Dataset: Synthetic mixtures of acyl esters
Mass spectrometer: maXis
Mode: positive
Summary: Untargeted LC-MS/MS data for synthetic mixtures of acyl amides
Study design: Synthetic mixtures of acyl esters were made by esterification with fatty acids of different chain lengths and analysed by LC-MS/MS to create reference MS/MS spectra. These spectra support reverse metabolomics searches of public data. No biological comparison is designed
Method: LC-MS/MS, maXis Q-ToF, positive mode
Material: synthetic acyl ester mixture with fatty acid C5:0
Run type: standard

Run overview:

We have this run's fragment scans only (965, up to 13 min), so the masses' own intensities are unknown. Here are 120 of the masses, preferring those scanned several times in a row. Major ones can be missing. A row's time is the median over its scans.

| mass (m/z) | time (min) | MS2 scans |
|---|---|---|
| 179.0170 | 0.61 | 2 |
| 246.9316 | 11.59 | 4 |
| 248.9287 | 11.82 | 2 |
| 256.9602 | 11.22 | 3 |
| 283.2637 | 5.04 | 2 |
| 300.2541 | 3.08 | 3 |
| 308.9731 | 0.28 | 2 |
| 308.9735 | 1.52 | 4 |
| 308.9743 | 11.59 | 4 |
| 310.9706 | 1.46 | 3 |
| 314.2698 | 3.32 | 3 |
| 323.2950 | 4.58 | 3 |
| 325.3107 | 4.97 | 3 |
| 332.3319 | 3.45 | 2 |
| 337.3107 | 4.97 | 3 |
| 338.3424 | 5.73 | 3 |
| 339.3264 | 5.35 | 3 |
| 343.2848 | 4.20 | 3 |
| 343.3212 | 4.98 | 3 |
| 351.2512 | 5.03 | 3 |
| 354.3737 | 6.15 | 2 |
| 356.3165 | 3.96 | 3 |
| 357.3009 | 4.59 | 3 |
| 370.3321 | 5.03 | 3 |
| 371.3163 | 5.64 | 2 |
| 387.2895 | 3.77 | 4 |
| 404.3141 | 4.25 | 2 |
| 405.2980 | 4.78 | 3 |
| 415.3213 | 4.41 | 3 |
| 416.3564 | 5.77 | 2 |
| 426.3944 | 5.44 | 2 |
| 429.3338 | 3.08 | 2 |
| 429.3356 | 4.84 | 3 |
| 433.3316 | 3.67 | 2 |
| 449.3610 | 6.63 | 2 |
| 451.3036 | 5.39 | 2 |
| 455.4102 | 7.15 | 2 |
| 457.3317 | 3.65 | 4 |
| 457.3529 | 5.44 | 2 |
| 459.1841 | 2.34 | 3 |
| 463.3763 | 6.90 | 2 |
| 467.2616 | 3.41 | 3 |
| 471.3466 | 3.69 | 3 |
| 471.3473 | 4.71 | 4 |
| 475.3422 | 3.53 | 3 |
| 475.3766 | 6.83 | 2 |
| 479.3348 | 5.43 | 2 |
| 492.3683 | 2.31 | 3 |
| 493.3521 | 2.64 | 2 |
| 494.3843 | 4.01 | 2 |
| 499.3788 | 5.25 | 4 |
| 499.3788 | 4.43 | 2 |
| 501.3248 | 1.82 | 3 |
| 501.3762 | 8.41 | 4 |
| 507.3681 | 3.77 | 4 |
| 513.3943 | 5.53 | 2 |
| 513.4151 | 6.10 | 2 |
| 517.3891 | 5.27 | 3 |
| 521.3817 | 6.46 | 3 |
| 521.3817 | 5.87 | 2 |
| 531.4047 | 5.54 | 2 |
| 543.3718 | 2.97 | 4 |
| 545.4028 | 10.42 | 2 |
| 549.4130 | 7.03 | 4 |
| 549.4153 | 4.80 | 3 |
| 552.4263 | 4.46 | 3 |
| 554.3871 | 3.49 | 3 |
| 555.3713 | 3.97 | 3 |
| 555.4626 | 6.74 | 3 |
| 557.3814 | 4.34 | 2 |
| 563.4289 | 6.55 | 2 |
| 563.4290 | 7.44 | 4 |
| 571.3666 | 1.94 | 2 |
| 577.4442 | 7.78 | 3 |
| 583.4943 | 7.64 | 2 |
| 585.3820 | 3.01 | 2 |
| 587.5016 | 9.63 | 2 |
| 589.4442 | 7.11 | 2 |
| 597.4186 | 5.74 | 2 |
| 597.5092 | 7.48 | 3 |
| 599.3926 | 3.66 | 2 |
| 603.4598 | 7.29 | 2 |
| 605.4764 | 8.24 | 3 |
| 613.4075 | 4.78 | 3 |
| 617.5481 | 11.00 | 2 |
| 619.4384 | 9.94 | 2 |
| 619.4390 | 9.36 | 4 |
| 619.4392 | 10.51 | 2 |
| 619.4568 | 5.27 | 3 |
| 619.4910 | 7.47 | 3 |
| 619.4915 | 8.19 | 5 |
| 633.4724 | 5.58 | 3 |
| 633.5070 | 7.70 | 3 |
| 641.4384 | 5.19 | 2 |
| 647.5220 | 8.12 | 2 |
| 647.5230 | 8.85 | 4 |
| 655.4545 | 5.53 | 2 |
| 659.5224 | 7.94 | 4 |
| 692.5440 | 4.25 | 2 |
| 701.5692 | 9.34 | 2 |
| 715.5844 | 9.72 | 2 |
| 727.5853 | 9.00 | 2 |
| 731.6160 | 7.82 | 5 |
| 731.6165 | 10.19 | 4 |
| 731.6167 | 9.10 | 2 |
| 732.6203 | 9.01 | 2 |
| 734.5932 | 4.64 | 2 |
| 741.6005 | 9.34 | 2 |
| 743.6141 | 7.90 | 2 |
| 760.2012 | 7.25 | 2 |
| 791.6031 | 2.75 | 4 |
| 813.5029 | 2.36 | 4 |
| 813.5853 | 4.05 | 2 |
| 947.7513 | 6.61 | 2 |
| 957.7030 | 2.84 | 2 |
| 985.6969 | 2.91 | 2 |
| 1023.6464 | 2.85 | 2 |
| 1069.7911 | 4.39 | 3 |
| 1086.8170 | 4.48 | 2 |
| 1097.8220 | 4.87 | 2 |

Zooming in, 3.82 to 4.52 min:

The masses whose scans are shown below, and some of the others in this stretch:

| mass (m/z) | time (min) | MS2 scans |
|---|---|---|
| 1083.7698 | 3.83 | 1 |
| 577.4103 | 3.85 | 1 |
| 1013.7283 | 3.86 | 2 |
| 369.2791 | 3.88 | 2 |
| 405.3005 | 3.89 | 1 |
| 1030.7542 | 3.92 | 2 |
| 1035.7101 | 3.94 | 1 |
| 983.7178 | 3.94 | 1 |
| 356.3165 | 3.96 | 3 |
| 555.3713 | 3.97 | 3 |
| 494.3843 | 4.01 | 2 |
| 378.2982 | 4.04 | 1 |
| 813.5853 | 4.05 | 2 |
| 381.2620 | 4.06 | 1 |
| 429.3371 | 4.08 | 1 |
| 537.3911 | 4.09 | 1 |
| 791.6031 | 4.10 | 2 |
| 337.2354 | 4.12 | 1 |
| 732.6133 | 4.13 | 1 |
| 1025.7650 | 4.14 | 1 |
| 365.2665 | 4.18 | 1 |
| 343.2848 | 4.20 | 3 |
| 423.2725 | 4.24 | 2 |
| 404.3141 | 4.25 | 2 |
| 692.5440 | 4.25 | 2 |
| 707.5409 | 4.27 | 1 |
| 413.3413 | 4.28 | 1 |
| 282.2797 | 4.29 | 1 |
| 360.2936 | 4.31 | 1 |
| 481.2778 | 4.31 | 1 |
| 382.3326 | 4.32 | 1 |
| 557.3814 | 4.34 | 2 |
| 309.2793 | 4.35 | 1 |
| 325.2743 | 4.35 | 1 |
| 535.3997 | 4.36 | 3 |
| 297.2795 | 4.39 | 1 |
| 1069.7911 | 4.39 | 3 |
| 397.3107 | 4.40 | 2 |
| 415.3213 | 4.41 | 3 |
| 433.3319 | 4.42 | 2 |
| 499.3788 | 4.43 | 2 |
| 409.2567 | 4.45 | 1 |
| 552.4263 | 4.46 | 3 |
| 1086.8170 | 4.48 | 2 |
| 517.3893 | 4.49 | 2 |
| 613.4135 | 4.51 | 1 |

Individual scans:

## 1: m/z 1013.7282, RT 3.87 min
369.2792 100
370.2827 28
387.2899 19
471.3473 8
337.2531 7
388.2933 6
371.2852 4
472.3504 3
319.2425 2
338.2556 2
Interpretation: Likely formula C30H50O6 ([2M+H]+, ion C60H101O12+). This ion alone may not settle the call.
Annotated peaks: 471.3473 = C30H47O4+; 387.2899 = C25H39O3+; 369.2792 = C25H37O2+; 337.2531 = C24H33O+

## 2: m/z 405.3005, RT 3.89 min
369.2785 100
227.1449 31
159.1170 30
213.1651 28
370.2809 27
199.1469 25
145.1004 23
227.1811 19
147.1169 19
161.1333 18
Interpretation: Likely Cholic Acid, Methyl Ester, COC(=O)CCC(C)C1CCC2C3C(O)CC4CC(O)CCC4(C)C3CC(O)C12C or a close isomer (C25H42O5, [M+H-H2O]+). Likely class: Steroids and steroid derivatives.
Annotated peaks: 369.2785 = C25H37O2+ (2 H2O lost); 199.1469 = C15H19+; 159.1170 = C12H15+; 147.1169 = C11H15+; 145.1004 = C11H13+

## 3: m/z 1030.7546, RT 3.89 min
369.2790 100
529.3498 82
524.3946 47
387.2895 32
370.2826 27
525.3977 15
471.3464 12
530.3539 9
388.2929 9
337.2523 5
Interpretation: Elutes with scan 1, and together they fit one molecule, C30H50O6, as [2M+H]+ there and [2M+NH4]+ here. So this ion is probably C60H104NO12+.

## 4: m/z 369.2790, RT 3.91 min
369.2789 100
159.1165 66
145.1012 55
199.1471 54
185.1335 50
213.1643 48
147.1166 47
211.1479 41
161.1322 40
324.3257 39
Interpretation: The ion is C25H37O2+. Likely class: Steroids and steroid derivatives.
Annotated peaks: 369.2789 = precursor; 213.1643 = C16H21+ (C9H16O2 lost); 211.1479 = C16H19+ (C9H18O2 lost); 199.1471 = C15H19+ (C10H18O2 lost); 161.1322 = C12H17+; 159.1165 = C12H15+; 147.1166 = C11H15+; 145.1012 = C11H13+

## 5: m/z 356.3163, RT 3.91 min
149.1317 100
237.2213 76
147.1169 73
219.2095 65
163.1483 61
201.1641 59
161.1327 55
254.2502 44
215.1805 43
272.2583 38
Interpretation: Ion formula probably C21H42NO3+.
Annotated peaks: 272.2583 = C16H34NO2+ (C5H8O lost); 237.2213 = C16H29O+ (C5H13NO2 lost); 163.1483 = C12H19+; 161.1327 = C12H17+; 149.1317 = C11H17+; 147.1169 = C11H15+

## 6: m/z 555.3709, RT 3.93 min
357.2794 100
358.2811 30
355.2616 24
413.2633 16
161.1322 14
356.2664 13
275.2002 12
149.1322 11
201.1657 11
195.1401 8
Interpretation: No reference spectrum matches. No formula scored well. Low-mass fragments fit 161.1322 C12H17+, 149.1322 C11H17+.

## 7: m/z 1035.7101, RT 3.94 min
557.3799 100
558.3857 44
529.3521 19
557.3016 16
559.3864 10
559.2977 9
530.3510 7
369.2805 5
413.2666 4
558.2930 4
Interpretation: Appears at about the same time as scan 1, and together they fit one molecule, C30H50O6, as [2M+H]+ there and [2M+Na]+ here. The ion is then C60H100NaO12+.

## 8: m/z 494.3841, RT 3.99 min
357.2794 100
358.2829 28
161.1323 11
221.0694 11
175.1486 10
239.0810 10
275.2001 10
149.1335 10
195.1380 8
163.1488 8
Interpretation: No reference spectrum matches. No formula scored well. Low-mass fragments fit 161.1323 C12H17+.

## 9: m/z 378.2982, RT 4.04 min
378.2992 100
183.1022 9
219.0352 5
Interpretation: Ion formula probably C21H41NNaO3+. This ion alone may not settle the call.
Annotated peaks: 378.2992 = precursor; 183.1022 = C10H15O3+

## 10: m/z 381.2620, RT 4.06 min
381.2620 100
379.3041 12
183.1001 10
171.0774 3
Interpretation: Ion formula probably C20H38NaO5+. This scan alone may not settle the call.

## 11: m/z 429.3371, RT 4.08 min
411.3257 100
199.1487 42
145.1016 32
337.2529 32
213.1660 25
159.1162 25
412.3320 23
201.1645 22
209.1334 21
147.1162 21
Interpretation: The ion is C28H45O3+.
Annotated peaks: 411.3257 = C28H43O2+ (H2O lost); 199.1487 = C15H19+; 159.1162 = C12H15+; 147.1162 = C11H15+; 145.1016 = C11H13+

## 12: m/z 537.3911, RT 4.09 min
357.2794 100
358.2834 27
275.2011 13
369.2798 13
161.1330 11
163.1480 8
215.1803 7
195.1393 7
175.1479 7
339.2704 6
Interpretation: Ion formula probably C30H53N2O6+.
Annotated peaks: 357.2794 = C24H37O2+ (C6H16N2O4 lost); 275.2011 = C18H27O2+; 175.1479 = C13H19+; 163.1480 = C12H19+; 161.1330 = C12H17+

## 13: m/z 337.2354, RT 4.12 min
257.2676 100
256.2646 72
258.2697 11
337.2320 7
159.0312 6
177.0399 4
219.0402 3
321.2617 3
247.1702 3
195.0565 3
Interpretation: The ion is C18H34NaO4+. This ion alone may not settle the call. Some main peaks are unassigned, so the spectrum may be mixed.

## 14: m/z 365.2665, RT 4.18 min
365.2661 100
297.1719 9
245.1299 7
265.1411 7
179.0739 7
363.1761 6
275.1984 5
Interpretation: The ion is C20H38NaO4+. This ion alone may not settle the call.

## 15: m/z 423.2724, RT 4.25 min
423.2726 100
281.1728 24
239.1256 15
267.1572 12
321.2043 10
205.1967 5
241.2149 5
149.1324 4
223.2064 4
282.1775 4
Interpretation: Ion formula probably C22H40NaO6+. This scan alone may not settle the call.
Annotated peaks: 423.2726 = precursor; 281.1728 = C14H26NaO4+ (C8H14O2 lost); 267.1572 = C13H24NaO4+ (C9H16O2 lost); 241.2149 = C15H29O2+ (C7H11NaO4 lost); 239.1256 = C11H20NaO4+ (C11H20O2 lost); 149.1324 = C11H17+

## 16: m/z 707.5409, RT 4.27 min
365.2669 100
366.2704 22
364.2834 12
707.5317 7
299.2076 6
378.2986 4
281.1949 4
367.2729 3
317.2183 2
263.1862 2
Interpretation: Ion formula probably C40H76NaO8+.

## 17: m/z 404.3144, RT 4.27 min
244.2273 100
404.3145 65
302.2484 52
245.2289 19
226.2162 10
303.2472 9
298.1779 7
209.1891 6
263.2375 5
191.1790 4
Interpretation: Ion formula probably C23H43NNaO3+. This ion alone may not settle the call.
Annotated peaks: 404.3145 = precursor; 302.2484 = C20H32NO+; 263.2375 = C18H31O+ (C5H12NNaO2 lost); 244.2273 = C14H30NO2+ (C9H13NaO lost); 226.2162 = C14H28NO+ (C9H15NaO2 lost); 209.1891 = C14H25O+ (C9H18NNaO2 lost); 191.1790 = C14H23+

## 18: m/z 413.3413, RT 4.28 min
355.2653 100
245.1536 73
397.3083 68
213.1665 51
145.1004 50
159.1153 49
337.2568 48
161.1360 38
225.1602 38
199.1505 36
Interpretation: Ion formula probably C28H45O2+.

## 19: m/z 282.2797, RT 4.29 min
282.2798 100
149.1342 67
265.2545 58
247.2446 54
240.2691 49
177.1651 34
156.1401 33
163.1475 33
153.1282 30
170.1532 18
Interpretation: Ion formula probably C18H36NO+.

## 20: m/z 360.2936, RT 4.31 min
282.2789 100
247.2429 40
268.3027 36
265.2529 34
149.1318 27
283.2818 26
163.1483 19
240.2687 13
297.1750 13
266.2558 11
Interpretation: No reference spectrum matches. No formula scored well. Low-mass fragments fit 149.1318 C11H17+.

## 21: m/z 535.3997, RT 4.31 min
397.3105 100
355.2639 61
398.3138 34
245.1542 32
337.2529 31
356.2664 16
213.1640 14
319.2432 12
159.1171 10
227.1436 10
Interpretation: The ion is C32H55O6+. This ion alone may not settle the call. Some main peaks are unassigned, so the spectrum may be mixed.

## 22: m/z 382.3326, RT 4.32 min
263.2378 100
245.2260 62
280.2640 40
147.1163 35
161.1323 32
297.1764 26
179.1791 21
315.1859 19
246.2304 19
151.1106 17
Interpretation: Ion formula probably C23H44NO3+.

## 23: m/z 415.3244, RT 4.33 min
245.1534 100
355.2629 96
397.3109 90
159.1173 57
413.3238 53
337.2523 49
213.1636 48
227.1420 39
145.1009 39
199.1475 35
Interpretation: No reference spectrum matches. No formula scored well. Low-mass fragments fit 145.1009 C11H13+.

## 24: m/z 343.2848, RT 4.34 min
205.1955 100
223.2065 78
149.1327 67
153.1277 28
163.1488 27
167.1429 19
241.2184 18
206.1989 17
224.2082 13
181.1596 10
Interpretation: The ion is C20H39O4+.

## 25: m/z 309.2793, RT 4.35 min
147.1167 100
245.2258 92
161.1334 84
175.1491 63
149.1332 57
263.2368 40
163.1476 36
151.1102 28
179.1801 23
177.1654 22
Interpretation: Ion formula probably C20H37O2+. This ion alone may not settle the call.

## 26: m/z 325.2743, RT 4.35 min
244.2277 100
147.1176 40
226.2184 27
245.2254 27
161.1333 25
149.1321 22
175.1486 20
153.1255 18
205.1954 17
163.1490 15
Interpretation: Likely formula C20H36O3 ([M+H]+, ion C20H37O3+).

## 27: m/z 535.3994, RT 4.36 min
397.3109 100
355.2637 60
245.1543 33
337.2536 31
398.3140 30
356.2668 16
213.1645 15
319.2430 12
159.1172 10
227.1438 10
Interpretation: The ion is C32H55O6+. This ion alone may not settle the call. Some main peaks are unassigned, so the spectrum may be mixed.

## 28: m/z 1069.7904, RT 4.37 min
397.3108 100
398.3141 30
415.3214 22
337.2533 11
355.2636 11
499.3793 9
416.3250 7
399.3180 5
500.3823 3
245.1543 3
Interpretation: Likely formula C32H54O6 ([2M+H]+, ion C64H109O12+). This ion alone may not settle the call.
Annotated peaks: 499.3793 = C32H51O4+; 415.3214 = C27H43O3+; 397.3108 = C27H41O2+; 355.2636 = C24H35O2+; 337.2533 = C24H33O+

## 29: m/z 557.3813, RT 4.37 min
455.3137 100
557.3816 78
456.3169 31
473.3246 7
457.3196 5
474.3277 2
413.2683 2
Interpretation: Likely formula C32H54O6 ([M+Na]+, ion C32H54NaO6+). Likely class: Steroids and steroid derivatives.

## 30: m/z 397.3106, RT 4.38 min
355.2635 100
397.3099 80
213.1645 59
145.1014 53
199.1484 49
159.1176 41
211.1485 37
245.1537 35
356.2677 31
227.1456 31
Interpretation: Ion formula probably C27H41O2+.
Annotated peaks: 397.3099 = precursor; 355.2635 = C24H35O2+ (C3H6 lost); 245.1537 = C16H21O2+ (C11H20 lost); 211.1485 = C16H19+ (C11H22O2 lost); 199.1484 = C15H19+ (C12H22O2 lost); 145.1014 = C11H13+

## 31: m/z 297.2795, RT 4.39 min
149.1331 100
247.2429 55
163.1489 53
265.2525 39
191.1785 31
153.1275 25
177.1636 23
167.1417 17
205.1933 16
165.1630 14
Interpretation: The ion is C19H37O2+. This scan alone may not settle the call.

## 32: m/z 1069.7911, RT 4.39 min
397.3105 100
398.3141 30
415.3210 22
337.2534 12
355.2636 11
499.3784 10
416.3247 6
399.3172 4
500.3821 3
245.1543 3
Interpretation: Likely formula C32H54O6 ([2M+H]+, ion C64H109O12+). This ion alone may not settle the call.
Annotated peaks: 499.3784 = C32H51O4+; 415.3210 = C27H43O3+; 397.3105 = C27H41O2+; 355.2636 = C24H35O2+; 337.2534 = C24H33O+

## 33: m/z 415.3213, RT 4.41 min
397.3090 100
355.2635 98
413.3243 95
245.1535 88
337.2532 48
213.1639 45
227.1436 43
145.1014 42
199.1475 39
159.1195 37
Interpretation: [M+H-2H2O]+ of C27H46O5; a weak lead is CC(C)OC(=O)CCC(C)C1CCC2C3C(O)CC4CC(O)CCC4(C)C3CC(O)C12C or something close to it.
Annotated peaks: 397.3090 = C27H41O2+ (H2O lost); 355.2635 = C24H35O2+ (C3H8O lost); 337.2532 = C24H33O+; 245.1535 = C16H21O2+ (C11H22O lost); 227.1436 = C16H19O+ (C11H24O2 lost); 213.1639 = C16H21+; 199.1475 = C15H19+; 145.1014 = C11H13+
Structure candidates for C27H46O5 [M+H-2H2O]+, most likely first: CC(C)OC(=O)CCC(C)C1CCC2C3C(O)CC4CC(O)CCC4(C)C3CC(O)C12C 0.39; CCCOC(=O)CCC(C)C1CCC2C3C(O)CC4CC(O)CCC4(C)C3CC(O)C12C 0.12; CC(C)OC1CCC2(C)C(C1)CC(O)C1C2CC(O)C2(C)C(C(C)CCC(=O)O)CCC12 0.06; none of these 0.43

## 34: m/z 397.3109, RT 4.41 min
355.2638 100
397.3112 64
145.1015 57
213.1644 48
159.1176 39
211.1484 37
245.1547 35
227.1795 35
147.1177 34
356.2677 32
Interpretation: Ion formula probably C27H41O2+.
Annotated peaks: 397.3112 = precursor; 355.2638 = C24H35O2+ (C3H6 lost); 227.1795 = C17H23+ (C10H18O2 lost); 213.1644 = C16H21+ (C11H20O2 lost); 211.1484 = C16H19+ (C11H22O2 lost); 145.1015 = C11H13+

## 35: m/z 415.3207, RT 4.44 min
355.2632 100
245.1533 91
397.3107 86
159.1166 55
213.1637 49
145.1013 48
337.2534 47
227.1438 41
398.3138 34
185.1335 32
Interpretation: [M+H-2H2O]+ of C27H46O5; a weak lead is CC(C)OC(=O)CCC(C)C1CCC2C3C(O)CC4CC(O)CCC4(C)C3CC(O)C12C or something close to it. Likely class: Steroids and steroid derivatives.
Annotated peaks: 397.3107 = C27H41O2+ (H2O lost); 355.2632 = C24H35O2+ (C3H8O lost); 337.2534 = C24H33O+; 245.1533 = C16H21O2+ (C11H22O lost); 213.1637 = C16H21+; 159.1166 = C12H15+; 145.1013 = C11H13+
Structure candidates for C27H46O5 [M+H-2H2O]+, most likely first: CC(C)OC(=O)CCC(C)C1CCC2C3C(O)CC4CC(O)CCC4(C)C3CC(O)C12C 0.39; CCCOC(=O)CCC(C)C1CCC2C3C(O)CC4CC(O)CCC4(C)C3CC(O)C12C 0.12; CC(C)OC1CCC2(C)C(C1)CC(O)C1C2CC(O)C2(C)C(C(C)CCC(=O)O)CCC12 0.06; none of these 0.43

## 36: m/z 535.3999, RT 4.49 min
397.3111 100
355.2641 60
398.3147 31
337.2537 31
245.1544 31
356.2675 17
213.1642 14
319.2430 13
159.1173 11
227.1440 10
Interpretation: Ion formula probably C32H55O6+. This scan alone may not settle the call. Some main peaks are unassigned, so the spectrum may be mixed.

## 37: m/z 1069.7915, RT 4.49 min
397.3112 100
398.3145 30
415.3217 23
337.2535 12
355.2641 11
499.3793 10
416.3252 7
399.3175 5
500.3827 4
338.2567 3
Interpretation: Ion formula probably C64H109O12+. This ion alone may not settle the call.
Annotated peaks: 499.3793 = C32H51O4+; 415.3217 = C27H43O3+; 397.3112 = C27H41O2+; 355.2641 = C24H35O2+; 337.2535 = C24H33O+

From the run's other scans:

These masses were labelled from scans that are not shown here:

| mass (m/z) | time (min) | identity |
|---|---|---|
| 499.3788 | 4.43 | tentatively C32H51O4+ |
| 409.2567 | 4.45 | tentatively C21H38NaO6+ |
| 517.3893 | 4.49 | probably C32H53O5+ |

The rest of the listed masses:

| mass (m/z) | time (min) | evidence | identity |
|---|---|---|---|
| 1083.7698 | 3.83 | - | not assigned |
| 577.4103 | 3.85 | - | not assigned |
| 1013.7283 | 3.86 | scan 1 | probably C30H50O6 [2M+H]+ |
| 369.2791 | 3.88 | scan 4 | C25H37O2+ |
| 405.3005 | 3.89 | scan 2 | likely Cholic Acid, Methyl Ester or an isomer, C25H42O5 [M+H-H2O]+ |
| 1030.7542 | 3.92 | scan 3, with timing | probably [2M+NH4]+ of the molecule that gives 1013.7283 (C30H50O6) |
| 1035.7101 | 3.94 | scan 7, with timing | probably [2M+Na]+ of the molecule that gives 1013.7283 (C30H50O6) |
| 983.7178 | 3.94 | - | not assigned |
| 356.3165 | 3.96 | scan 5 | tentatively C21H42NO3+ |
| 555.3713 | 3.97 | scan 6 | not assigned |
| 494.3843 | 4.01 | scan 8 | not assigned |
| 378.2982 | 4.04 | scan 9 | tentatively C21H41NNaO3+ |
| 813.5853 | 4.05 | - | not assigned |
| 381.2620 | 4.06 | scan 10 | tentatively C20H38NaO5+ |
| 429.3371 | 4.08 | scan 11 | C28H45O3+ |
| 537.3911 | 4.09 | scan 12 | tentatively C30H53N2O6+ |
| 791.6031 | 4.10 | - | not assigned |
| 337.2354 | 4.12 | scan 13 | probably C18H34NaO4+ (the spectrum may be mixed) |
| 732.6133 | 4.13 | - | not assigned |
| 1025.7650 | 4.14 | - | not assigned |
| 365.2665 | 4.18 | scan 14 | probably C20H38NaO4+ |
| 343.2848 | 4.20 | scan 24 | probably C20H39O4+ |
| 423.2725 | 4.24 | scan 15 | tentatively C22H40NaO6+ |
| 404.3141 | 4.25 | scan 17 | tentatively C23H43NNaO3+ |
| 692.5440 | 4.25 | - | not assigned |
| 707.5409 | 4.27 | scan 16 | tentatively C40H76NaO8+ |
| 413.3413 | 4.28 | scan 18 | tentatively C28H45O2+ |
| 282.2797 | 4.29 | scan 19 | tentatively C18H36NO+ |
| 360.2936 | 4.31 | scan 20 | not assigned |
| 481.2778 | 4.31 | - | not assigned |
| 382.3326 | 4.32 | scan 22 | tentatively C23H44NO3+ |
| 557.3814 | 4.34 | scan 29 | probably C32H54O6 [M+Na]+ |
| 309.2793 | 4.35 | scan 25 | tentatively C20H37O2+ |
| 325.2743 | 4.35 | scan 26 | probably C20H36O3 [M+H]+ |
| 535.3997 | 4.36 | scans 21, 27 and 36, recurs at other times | probably C32H55O6+ (the spectrum may be mixed) (perhaps background, or a peak's tail) |
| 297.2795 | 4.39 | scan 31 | probably C19H37O2+ |
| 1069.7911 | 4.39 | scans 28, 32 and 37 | probably C32H54O6 [2M+H]+ |
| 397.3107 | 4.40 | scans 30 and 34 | tentatively C27H41O2+ |
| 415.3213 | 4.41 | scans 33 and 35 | tentatively CC(C)OC(=O)CCC(C)C1CCC2C3C(O)CC4CC(O)CCC4(C)C3CC(O)C12C or an isomer, C27H46O5 [M+H-2H2O]+ |
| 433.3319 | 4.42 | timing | probably [M+H-H2O]+ of the molecule that gives 415.3213 (C27H46O5) |
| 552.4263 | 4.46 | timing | probably [M+NH4]+ of the molecule that gives 1069.7911 (C32H54O6) |
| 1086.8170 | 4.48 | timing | probably [2M+NH4]+ of the molecule that gives 1069.7911 (C32H54O6) |
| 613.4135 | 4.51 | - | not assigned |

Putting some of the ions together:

- At 3.86 min, 3 masses probably come from one molecule, C30H50O6: 1013.7283 [2M+H]+, 1035.7101 [2M+Na]+ and 1030.7542 [2M+NH4]+.
- At 4.39 min, 3 masses probably come from one molecule, C32H54O6: 1069.7911 [2M+H]+, 552.4263 [M+NH4]+ and 1086.8170 [2M+NH4]+.
- At 4.41 min, 2 masses probably come from one molecule, tentatively CC(C)OC(=O)CCC(C)C1CCC2C3C(O)CC4CC(O)CCC4(C)C3CC(O)C12C or an isomer (C27H46O5): 415.3213 [M+H-2H2O]+ and 433.3319 [M+H-H2O]+.